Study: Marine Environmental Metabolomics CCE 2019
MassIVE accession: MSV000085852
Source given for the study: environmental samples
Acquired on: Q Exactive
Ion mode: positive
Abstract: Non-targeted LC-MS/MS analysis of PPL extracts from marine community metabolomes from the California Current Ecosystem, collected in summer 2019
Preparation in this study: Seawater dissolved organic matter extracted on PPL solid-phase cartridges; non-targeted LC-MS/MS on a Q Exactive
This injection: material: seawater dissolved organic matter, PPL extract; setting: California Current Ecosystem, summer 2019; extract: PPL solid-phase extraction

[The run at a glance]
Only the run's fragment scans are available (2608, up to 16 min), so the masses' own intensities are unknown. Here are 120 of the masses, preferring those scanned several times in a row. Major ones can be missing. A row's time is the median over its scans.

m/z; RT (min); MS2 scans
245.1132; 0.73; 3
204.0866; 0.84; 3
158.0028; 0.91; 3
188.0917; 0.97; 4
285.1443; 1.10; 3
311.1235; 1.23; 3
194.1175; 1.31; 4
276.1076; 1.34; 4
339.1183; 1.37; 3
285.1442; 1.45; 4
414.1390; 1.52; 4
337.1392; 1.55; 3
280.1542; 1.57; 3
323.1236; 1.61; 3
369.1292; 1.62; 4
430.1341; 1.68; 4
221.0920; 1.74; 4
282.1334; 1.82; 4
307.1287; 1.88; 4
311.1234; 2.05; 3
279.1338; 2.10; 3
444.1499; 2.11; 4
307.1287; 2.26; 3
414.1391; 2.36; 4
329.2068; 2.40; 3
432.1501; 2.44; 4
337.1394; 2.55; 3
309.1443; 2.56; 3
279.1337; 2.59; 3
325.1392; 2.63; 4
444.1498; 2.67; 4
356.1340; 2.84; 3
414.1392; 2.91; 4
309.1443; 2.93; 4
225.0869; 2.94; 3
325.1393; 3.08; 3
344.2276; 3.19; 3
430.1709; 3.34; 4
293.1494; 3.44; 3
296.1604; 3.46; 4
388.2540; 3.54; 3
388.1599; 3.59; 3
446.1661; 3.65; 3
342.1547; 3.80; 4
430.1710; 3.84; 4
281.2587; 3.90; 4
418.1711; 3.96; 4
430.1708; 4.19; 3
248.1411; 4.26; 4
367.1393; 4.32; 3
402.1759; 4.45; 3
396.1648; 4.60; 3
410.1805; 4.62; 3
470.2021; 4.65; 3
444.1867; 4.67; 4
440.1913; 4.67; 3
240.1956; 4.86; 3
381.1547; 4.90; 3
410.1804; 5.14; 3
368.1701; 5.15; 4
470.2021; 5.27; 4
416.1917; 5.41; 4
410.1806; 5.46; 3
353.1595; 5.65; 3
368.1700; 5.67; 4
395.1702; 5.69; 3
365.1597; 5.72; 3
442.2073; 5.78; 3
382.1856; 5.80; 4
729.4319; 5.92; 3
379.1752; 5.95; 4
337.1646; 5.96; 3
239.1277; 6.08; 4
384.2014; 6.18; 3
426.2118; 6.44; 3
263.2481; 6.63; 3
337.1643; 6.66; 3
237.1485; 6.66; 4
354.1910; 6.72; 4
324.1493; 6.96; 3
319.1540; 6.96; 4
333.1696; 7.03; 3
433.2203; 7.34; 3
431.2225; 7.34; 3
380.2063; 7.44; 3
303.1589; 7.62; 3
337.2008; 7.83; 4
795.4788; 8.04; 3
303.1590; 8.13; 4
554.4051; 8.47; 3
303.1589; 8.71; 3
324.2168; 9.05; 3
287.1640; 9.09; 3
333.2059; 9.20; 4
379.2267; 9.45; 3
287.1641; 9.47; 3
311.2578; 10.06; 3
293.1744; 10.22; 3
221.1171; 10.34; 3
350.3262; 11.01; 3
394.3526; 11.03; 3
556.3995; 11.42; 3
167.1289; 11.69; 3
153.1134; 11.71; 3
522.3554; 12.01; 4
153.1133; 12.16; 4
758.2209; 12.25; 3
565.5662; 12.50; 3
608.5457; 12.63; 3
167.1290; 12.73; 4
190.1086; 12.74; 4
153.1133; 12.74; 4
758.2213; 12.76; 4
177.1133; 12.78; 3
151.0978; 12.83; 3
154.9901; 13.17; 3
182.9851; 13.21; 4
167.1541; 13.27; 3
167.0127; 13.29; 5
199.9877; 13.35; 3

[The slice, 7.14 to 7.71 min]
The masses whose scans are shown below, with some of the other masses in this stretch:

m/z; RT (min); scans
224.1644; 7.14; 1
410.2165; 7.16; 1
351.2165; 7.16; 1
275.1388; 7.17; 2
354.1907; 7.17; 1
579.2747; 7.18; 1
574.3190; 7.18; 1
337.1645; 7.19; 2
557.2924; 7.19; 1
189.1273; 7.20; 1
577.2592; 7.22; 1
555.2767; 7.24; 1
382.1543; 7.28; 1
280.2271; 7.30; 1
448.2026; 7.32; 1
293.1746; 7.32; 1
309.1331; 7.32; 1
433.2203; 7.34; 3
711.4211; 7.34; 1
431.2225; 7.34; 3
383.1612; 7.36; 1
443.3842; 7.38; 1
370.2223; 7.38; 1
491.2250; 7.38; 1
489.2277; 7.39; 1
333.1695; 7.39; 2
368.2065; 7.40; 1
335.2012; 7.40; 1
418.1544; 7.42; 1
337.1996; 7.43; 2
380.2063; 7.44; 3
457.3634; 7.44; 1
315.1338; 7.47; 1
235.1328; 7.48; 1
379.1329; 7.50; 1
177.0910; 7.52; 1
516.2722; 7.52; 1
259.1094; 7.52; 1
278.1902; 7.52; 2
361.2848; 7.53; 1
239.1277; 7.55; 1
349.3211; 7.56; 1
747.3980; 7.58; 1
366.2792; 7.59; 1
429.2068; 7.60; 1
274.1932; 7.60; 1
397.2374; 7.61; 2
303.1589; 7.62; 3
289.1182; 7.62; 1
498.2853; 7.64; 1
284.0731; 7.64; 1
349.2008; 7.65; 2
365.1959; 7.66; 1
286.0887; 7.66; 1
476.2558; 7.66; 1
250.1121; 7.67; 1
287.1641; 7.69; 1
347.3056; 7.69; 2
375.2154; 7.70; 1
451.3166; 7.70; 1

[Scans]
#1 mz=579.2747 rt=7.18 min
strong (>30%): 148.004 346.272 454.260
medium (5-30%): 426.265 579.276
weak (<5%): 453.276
Ion C24H48N2NaO8S2+, likely [M+Na]+ of C24H48N2O8S2; structure open. This ion alone may not settle the call. Confidence 0.73.
Peak formulas, by exact mass: 346.272 C20H37NNaO2+; 426.265 C21H41NNaO4S+; 453.276 C22H42N2NaO4S+; 454.260 C22H41NNaO5S+; 579.276 C24H48N2NaO8S2+ (precursor)

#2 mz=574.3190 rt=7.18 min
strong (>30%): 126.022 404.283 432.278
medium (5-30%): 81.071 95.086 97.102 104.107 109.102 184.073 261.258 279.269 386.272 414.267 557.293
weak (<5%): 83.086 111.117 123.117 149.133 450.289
Appears at about the same time as scan 1, and together they fit one molecule, C24H48N2O8S2, as [M+Na]+ there and [M+NH4]+ here. Going by this scan only: Best ion formula, uncertain: C32H48NO6S+. Confidence 0.63.
Peak formulas, by exact mass: 81.071 C6H9+; 83.086 C6H11+; 95.086 C7H11+; 97.102 C7H13+; 104.107 C5H14NO+; 109.102 C8H13+; 111.117 C8H15+; 123.117 C9H15+; 126.022 C2H8NO3S+; 149.133 C11H17+; 261.258 C19H33+; 279.269 C19H35O+; 386.272 C21H40NO3S+; 404.283 C21H42NO4S+; 432.278 C22H42NO5S+; 557.293 C32H45O6S+ (loss of NH3)

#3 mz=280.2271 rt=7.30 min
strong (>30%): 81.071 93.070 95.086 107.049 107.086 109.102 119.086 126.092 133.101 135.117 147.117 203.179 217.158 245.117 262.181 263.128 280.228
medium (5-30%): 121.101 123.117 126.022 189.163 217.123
Ion formula C17H30NO2+; adduct and structure open. Confidence 0.93.
Peak formulas, by exact mass: 81.071 C6H9+; 93.070 C7H9+; 95.086 C7H11+; 107.049 C7H7O+; 107.086 C8H11+; 109.102 C8H13+; 119.086 C9H11+; 123.117 C9H15+; 126.092 C7H12NO+; 135.117 C10H15+; 147.117 C11H15+; 189.163 C14H21+ (loss of C3H9NO2); 203.179 C15H23+ (loss of C2H7NO2); 280.228 C17H30NO2+ (precursor)

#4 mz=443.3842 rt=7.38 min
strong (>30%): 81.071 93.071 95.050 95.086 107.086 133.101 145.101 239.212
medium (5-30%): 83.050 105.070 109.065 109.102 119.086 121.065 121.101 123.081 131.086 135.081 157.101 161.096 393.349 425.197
Tentative formulas, best first: C25H51N2O4+ 0.76. The first would be C25H50N2O4 as [M+H]+. Assuming C25H51N2O4+: assigned product ions: 393.349 C24H45N2O2+, 239.212 C14H27N2O+, 161.096 C11H13O+, 157.101 C12H13+, 135.081 C9H11O+, 131.086 C10H11+, 123.081 C8H11O+, 121.065 C8H9O+, 119.086 C9H11+, 109.102 C8H13+, 109.065 C7H9O+, 107.086 C8H11+, 105.070 C8H9+, 95.086 C7H11+, 95.050 C6H7O+, 93.071 C7H9+, 83.050 C5H7O+, 81.071 C6H9+.

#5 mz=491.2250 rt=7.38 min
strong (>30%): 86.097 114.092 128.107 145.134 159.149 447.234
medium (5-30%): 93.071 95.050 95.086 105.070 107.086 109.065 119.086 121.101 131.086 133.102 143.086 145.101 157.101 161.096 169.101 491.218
Low-mass fragments fit 169.101 C13H13+, 159.149 C8H19N2O+, 145.134 C7H17N2O+, 143.086 C11H11+, 131.086 C10H11+, 128.107 C7H14NO+, 119.086 C9H11+, 114.092 C6H12NO+, 109.065 C7H9O+, 107.086 C8H11+, 105.070 C8H9+, 95.086 C7H11+, 95.050 C6H7O+, 93.071 C7H9+, 86.097 C5H12N+.

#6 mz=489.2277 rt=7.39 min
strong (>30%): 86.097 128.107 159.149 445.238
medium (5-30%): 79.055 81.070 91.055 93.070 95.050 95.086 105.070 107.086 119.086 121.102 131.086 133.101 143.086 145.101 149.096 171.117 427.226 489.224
Tentative formulas, best first: C23H33N6O4S+ 0.12. Low-mass fragments fit 171.117 C13H15+, 159.149 C8H19N2O+, 149.096 C10H13O+, 143.086 C11H11+, 131.086 C10H11+, 128.107 C7H14NO+, 119.086 C9H11+, 107.086 C8H11+, 105.070 C8H9+, 95.086 C7H11+, 95.050 C6H7O+, 93.070 C7H9+, 91.055 C7H7+, 86.097 C5H12N+, 81.070 C6H9+, 79.055 C6H7+.

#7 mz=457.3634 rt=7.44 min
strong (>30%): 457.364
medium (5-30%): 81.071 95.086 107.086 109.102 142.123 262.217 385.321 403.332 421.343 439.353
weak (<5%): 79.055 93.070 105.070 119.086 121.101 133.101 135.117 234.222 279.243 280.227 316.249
Ion C25H49N2O5+, likely [M+H]+ of C25H48N2O5; structure open. Confidence 0.80.
Peak formulas, by exact mass: 79.055 C6H7+; 81.071 C6H9+; 93.070 C7H9+; 95.086 C7H11+; 105.070 C8H9+; 107.086 C8H11+; 109.102 C8H13+; 119.086 C9H11+; 135.117 C10H15+; 142.123 C8H16NO+; 234.222 C16H28N+; 280.227 C17H30NO2+; 316.249 C17H34NO4+; 403.332 C25H43N2O2+ (loss of 3 H2O); 421.343 C25H45N2O3+ (loss of 2 H2O); 439.353 C25H47N2O4+ (loss of H2O); 457.364 C25H49N2O5+ (precursor)

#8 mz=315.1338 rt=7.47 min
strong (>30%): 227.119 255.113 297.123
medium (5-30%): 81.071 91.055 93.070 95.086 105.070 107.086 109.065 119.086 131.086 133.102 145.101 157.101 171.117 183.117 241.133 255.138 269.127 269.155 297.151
Ion C17H19N2O4+, likely [M+H]+ of C17H18N2O4; structure open. Confidence 0.84.
Ranked candidates for C17H18N2O4 [M+H]+: C=CC1=C(C)C(=O)NC1=Cc1[nH]c(C=O)c(CCC(=O)O)c1C: 0.06; C=CC1=C(C)C(=Cc2[nH]c(C=O)c(CCC(=O)O)c2C)NC1=O: 0.06; O=C(O)CCc1nc2cc3c4c(c2oc1=O)CCCN4CCC3: 0.04; none of these: 0.84
Peak formulas, by exact mass: 81.071 C6H9+; 91.055 C7H7+; 93.070 C7H9+; 95.086 C7H11+; 105.070 C8H9+; 107.086 C8H11+; 109.065 C7H9O+; 119.086 C9H11+; 131.086 C10H11+; 157.101 C12H13+; 171.117 C13H15+; 183.117 C14H15+; 227.119 C14H15N2O+ (loss of C3H4O3); 255.113 C15H15N2O2+ (loss of C2H4O2)

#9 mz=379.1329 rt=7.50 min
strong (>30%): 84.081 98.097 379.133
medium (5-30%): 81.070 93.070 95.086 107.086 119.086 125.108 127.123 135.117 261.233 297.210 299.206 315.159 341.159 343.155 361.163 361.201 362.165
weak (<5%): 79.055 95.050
Low-mass fragments fit 135.117 C10H15+, 127.123 C7H15N2+, 125.108 C7H13N2+, 119.086 C9H11+, 107.086 C8H11+, 98.097 C6H12N+, 95.086 C7H11+, 93.070 C7H9+, 84.081 C5H10N+, 81.070 C6H9+.

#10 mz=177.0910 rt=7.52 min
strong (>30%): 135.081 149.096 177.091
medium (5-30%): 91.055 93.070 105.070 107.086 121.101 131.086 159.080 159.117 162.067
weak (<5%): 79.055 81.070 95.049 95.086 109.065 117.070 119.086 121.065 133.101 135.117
Ion formula C11H13O2+; adduct and structure open. Confidence 1.00.
Peak formulas, by exact mass: 79.055 C6H7+ (loss of C5H6O2); 81.070 C6H9+ (loss of C5H4O2); 91.055 C7H7+ (loss of C4H6O2); 93.070 C7H9+ (loss of C4H4O2); 95.049 C6H7O+ (loss of C5H6O); 95.086 C7H11+ (loss of C4H2O2); 105.070 C8H9+ (loss of C3H4O2); 107.086 C8H11+ (loss of C3H2O2); 109.065 C7H9O+ (loss of C4H4O); 117.070 C9H9+ (loss of C2H4O2); 119.086 C9H11+ (loss of C2H2O2); 121.065 C8H9O+ (loss of C3H4O); 131.086 C10H11+ (loss of CH2O2); 135.081 C9H11O+ (loss of C2H2O); 149.096 C10H13O+ (loss of CO); 159.080 C11H11O+ (loss of H2O); 162.067 C10H10O2+•; 177.091 C11H13O2+ (precursor)

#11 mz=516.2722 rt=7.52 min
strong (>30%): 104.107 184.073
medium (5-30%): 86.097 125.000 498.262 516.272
A weak lead: LPC 17:5;O, C25H42NO8P, [M+H]+. Confidence 0.75.
Peak formulas, by exact mass: 86.097 C5H12N+; 104.107 C5H14NO+; 125.000 C2H6O4P+; 184.073 C5H15NO4P+; 498.262 C25H41NO7P+ (loss of H2O); 516.272 C25H43NO8P+ (precursor)

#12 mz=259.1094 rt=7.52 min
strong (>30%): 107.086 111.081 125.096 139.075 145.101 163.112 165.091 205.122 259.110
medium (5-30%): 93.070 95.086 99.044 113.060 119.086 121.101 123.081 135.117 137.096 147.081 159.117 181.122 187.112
Best ion formula, uncertain: C14H20KO2+. This ion alone may not settle the call. Confidence 0.56.
Peak formulas, by exact mass: 93.070 C7H9+; 95.086 C7H11+; 99.044 C5H7O2+; 107.086 C8H11+; 111.081 C7H11O+; 113.060 C6H9O2+; 119.086 C9H11+; 123.081 C8H11O+; 125.096 C8H13O+; 135.117 C10H15+; 137.096 C9H13O+; 139.075 C8H11O2+; 147.081 C10H11O+; 159.117 C12H15+ (loss of C2H5KO2); 163.112 C11H15O+ (loss of C3H5KO); 165.091 C10H13O2+ (loss of C4H7K); 181.122 C11H17O2+ (loss of C3H3K); 187.112 C13H15O+; 205.122 C13H17O2+ (loss of CH3K); 259.110 C14H20KO2+ (precursor)

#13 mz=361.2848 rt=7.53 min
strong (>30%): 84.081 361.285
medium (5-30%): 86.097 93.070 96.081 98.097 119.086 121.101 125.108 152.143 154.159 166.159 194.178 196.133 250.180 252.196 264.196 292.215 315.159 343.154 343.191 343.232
Tentative formulas, best first: C22H37N2O2+ 0.60. The first would be C22H36N2O2 as [M+H]+. Assuming C22H37N2O2+: fragment formulas: 264.196 C16H26NO2+, 252.196 C15H26NO2+, 250.180 C15H24NO2+, 196.133 C11H18NO2+, 166.159 C11H20N+, 154.159 C10H20N+, 152.143 C10H18N+, 125.108 C7H13N2+, 119.086 C9H11+, 98.097 C6H12N+, 96.081 C6H10N+, 93.070 C7H9+, 86.097 C5H12N+, 84.081 C5H10N+.

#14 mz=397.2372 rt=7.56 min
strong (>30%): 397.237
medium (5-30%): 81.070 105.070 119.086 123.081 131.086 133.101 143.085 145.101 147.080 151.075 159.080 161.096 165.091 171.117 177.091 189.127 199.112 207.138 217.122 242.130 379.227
Ion C25H33O4+, likely [M+H]+ of C25H32O4; structure open. Confidence 0.83. Likely class: Prenol lipids.
Peak formulas, by exact mass: 81.070 C6H9+; 105.070 C8H9+; 119.086 C9H11+; 123.081 C8H11O+; 131.086 C10H11+; 143.085 C11H11+; 147.080 C10H11O+; 151.075 C9H11O2+; 159.080 C11H11O+; 161.096 C11H13O+; 165.091 C10H13O2+; 171.117 C13H15+; 177.091 C11H13O2+; 189.127 C13H17O+; 199.112 C14H15O+; 207.138 C13H19O2+; 217.122 C14H17O2+; 242.130 C16H18O2+•; 397.237 C25H33O4+ (precursor)

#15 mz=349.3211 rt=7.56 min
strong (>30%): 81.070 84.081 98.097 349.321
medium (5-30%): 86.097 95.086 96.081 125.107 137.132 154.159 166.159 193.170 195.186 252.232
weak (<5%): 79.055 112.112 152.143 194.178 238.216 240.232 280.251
Tentative formulas, best first: C22H41N2O+ 0.60. The first would be C22H40N2O as [M+H]+. Assuming C22H41N2O+: assigned product ions: 252.232 C16H30NO+, 240.232 C15H30NO+, 238.216 C15H28NO+, 195.186 C12H23N2+, 193.170 C12H21N2+, 166.159 C11H20N+, 154.159 C10H20N+, 152.143 C10H18N+, 137.132 C10H17+, 125.107 C7H13N2+, 112.112 C7H14N+, 98.097 C6H12N+, 96.081 C6H10N+, 95.086 C7H11+, 86.097 C5H12N+, 84.081 C5H10N+, 81.070 C6H9+, 79.055 C6H7+.

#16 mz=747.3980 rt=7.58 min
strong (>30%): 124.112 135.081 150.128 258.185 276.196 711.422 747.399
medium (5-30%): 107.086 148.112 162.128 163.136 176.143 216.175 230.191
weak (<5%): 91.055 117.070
Low-mass fragments fit 162.128 C11H16N+, 150.128 C10H16N+, 135.081 C9H11O+, 124.112 C8H14N+, 117.070 C9H9+, 107.086 C8H11+.

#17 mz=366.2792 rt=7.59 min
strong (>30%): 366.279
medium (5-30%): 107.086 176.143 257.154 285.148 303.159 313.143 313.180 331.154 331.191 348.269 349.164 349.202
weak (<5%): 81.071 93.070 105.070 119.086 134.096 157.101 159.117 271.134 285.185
Best ion formula, uncertain: C25H36NO+. A better scan would help confirm this. Confidence 0.80.
Peak formulas, by exact mass: 81.071 C6H9+; 93.070 C7H9+; 105.070 C8H9+; 107.086 C8H11+; 119.086 C9H11+; 134.096 C9H12N+; 157.101 C12H13+; 159.117 C12H15+; 176.143 C12H18N+; 348.269 C25H34N+ (loss of H2O); 366.279 C25H36NO+ (precursor)

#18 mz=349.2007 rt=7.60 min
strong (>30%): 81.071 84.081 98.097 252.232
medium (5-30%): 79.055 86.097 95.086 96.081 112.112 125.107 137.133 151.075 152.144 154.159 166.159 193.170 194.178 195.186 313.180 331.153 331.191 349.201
Low-mass fragments fit 166.159 C11H20N+, 154.159 C10H20N+, 152.144 C10H18N+, 137.133 C10H17+, 125.107 C7H13N2+, 112.112 C7H14N+, 98.097 C6H12N+, 96.081 C6H10N+, 95.086 C7H11+, 86.097 C5H12N+, 84.081 C5H10N+, 81.071 C6H9+, 79.055 C6H7+.

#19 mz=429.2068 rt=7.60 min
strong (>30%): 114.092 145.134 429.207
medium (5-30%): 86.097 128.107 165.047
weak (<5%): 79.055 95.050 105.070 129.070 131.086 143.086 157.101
Tentative formulas, best first: C22H35Cl2N2O2+ 0.37. Low-mass fragments fit 145.134 C7H17N2O+, 128.107 C7H14NO+, 114.092 C6H12NO+, 86.097 C5H12N+.

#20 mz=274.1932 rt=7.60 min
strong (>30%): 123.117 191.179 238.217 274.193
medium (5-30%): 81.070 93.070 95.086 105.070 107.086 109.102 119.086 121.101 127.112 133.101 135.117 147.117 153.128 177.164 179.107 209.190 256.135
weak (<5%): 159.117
Mass differences fit HCl to 238.217. Low-mass fragments fit 153.128 C10H17O+, 135.117 C10H15+, 127.112 C8H15O+, 123.117 C9H15+, 119.086 C9H11+, 109.102 C8H13+, 107.086 C8H11+, 105.070 C8H9+, 95.086 C7H11+, 93.070 C7H9+, 81.070 C6H9+.

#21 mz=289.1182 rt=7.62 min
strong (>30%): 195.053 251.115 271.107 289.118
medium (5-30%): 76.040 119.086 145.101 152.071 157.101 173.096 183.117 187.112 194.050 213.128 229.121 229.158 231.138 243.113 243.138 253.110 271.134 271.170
Ion C15H17N2O4+, likely [M+H]+ of C15H16N2O4; structure open.

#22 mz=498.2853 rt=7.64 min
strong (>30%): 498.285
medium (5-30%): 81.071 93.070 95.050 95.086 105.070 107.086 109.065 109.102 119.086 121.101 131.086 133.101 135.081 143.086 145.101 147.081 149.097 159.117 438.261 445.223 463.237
Best ion formula, uncertain: C29H40NO6+. Confidence 0.56.
Peak formulas, by exact mass: 81.071 C6H9+; 93.070 C7H9+; 95.050 C6H7O+; 95.086 C7H11+; 105.070 C8H9+; 107.086 C8H11+; 109.065 C7H9O+; 109.102 C8H13+; 119.086 C9H11+; 131.086 C10H11+; 135.081 C9H11O+; 143.086 C11H11+; 147.081 C10H11O+; 149.097 C10H13O+; 159.117 C12H15+; 498.285 C29H40NO6+ (precursor)

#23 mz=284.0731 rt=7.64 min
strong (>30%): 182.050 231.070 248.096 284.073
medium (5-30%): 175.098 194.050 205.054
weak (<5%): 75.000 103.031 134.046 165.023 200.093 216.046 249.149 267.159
Ion C11H15ClN5S+, likely [M+H]+ of C11H14ClN5S; structure open. Confidence 0.78.
Peak formulas, by exact mass: 75.000 C3H4Cl+; 103.031 C5H8Cl+; 134.046 C5H4N5+; 165.023 C6H5N4S+; 175.098 C9H11N4+; 182.050 C6H8N5S+; 194.050 C7H8N5S+ (loss of C4H7Cl); 200.093 C10H10N5+; 205.054 C9H9N4S+ (loss of C2H6ClN); 248.096 C11H14N5S+ (loss of HCl); 284.073 C11H15ClN5S+ (precursor)

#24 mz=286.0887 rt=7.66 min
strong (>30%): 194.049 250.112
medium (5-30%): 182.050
Ion C11H17ClN5S+, likely [M+H]+ of C11H16ClN5S; structure open. Confidence 0.74.
Peak formulas, by exact mass: 182.050 C6H8N5S+; 250.112 C11H16N5S+ (loss of HCl)

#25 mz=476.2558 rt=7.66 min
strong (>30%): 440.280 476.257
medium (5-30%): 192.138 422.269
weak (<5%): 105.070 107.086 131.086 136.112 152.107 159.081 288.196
Mass differences fit HCl to 440.280. Low-mass fragments fit 152.107 C9H14NO+, 136.112 C9H14N+.

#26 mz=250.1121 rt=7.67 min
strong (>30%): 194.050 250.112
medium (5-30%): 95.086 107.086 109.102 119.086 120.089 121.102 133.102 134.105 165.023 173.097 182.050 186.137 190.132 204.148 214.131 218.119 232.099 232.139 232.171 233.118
Best ion formula, uncertain: C11H16N5S+. Confidence 0.58.
Ranked candidates for C11H15N5S [M+H]+: N-(3-methylbut-2-enyl)-2-methylsulfanyl-7H-purin-6-amine, CSc1nc(NCC=C(C)C)c2[nH]cnc2n1: 0.31; none of these: 0.69
Peak formulas, by exact mass: 95.086 C7H11+; 107.086 C8H11+; 109.102 C8H13+; 165.023 C6H5N4S+ (loss of C5H11N); 182.050 C6H8N5S+ (loss of C5H8); 194.050 C7H8N5S+ (loss of C4H8); 250.112 C11H16N5S+ (precursor)

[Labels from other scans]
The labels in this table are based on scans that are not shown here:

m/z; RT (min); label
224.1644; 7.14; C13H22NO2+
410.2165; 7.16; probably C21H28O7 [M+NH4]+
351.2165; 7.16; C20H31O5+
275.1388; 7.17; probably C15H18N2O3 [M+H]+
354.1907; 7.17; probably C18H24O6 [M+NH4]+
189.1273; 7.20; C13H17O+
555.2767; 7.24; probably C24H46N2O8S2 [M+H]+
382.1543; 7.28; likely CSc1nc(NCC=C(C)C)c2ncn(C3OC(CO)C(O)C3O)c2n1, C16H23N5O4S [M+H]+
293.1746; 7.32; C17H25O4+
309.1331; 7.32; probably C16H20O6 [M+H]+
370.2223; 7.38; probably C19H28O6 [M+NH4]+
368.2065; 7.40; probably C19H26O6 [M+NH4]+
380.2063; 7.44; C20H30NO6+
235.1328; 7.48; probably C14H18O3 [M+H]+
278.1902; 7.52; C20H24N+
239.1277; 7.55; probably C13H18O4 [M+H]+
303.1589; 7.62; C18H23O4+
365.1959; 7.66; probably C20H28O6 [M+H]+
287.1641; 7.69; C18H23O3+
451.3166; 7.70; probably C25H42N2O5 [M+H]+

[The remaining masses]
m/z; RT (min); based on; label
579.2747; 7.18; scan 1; probably C24H48N2O8S2 [M+Na]+
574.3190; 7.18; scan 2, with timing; tentatively C32H48NO6S+, though it may just be [M+NH4]+ of the molecule that gives 579.2747 (C24H48N2O8S2)
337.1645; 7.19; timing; probably [M+H]+ of the molecule that gives 354.1907 (C18H24O6)
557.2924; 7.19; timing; probably [M+H]+ of the molecule that gives 579.2747 (C24H48N2O8S2)
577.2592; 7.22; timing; probably [M+Na]+ of the molecule that gives 555.2767 (C24H46N2O8S2)
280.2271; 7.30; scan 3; C17H30NO2+
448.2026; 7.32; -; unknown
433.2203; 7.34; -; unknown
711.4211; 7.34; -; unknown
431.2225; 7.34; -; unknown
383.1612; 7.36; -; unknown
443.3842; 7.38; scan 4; unknown
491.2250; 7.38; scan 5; unknown
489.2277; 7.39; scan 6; unknown
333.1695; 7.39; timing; probably [M+H-H2O]+ of the molecule that gives 368.2065 (C19H26O6)
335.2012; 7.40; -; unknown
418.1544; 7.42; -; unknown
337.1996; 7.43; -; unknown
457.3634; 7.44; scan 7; probably C25H48N2O5 [M+H]+
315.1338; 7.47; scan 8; probably C17H18N2O4 [M+H]+
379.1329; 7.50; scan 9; unknown
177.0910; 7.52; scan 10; C11H13O2+
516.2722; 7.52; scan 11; tentatively LPC 17:5;O, C25H42NO8P [M+H]+
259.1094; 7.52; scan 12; tentatively C14H20KO2+
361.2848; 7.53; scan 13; unknown
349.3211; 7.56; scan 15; unknown
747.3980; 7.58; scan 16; unknown
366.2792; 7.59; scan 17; tentatively C25H36NO+
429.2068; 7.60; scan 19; unknown
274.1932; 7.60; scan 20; unknown
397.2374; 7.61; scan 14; probably C25H32O4 [M+H]+
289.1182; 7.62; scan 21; probably C15H16N2O4 [M+H]+
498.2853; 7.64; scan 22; tentatively C29H40NO6+
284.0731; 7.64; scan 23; probably C11H14ClN5S [M+H]+
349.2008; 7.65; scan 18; unknown
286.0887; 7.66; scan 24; probably C11H16ClN5S [M+H]+
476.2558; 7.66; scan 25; unknown
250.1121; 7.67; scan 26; tentatively C11H16N5S+
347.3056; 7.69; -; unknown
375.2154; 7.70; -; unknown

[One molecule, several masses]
- At 7.17 min, 2 masses probably come from one molecule, C18H24O6: 354.1907 [M+NH4]+ and 337.1645 [M+H]+.
- At 7.18 min, 2 masses probably come from one molecule, C24H48N2O8S2: 579.2747 [M+Na]+ and 557.2924 [M+H]+.
- At 7.24 min, 2 masses probably come from one molecule, C24H46N2O8S2: 555.2767 [M+H]+ and 577.2592 [M+Na]+.
- At 7.40 min, 2 masses probably come from one molecule, C19H26O6: 368.2065 [M+NH4]+ and 333.1695 [M+H-H2O]+.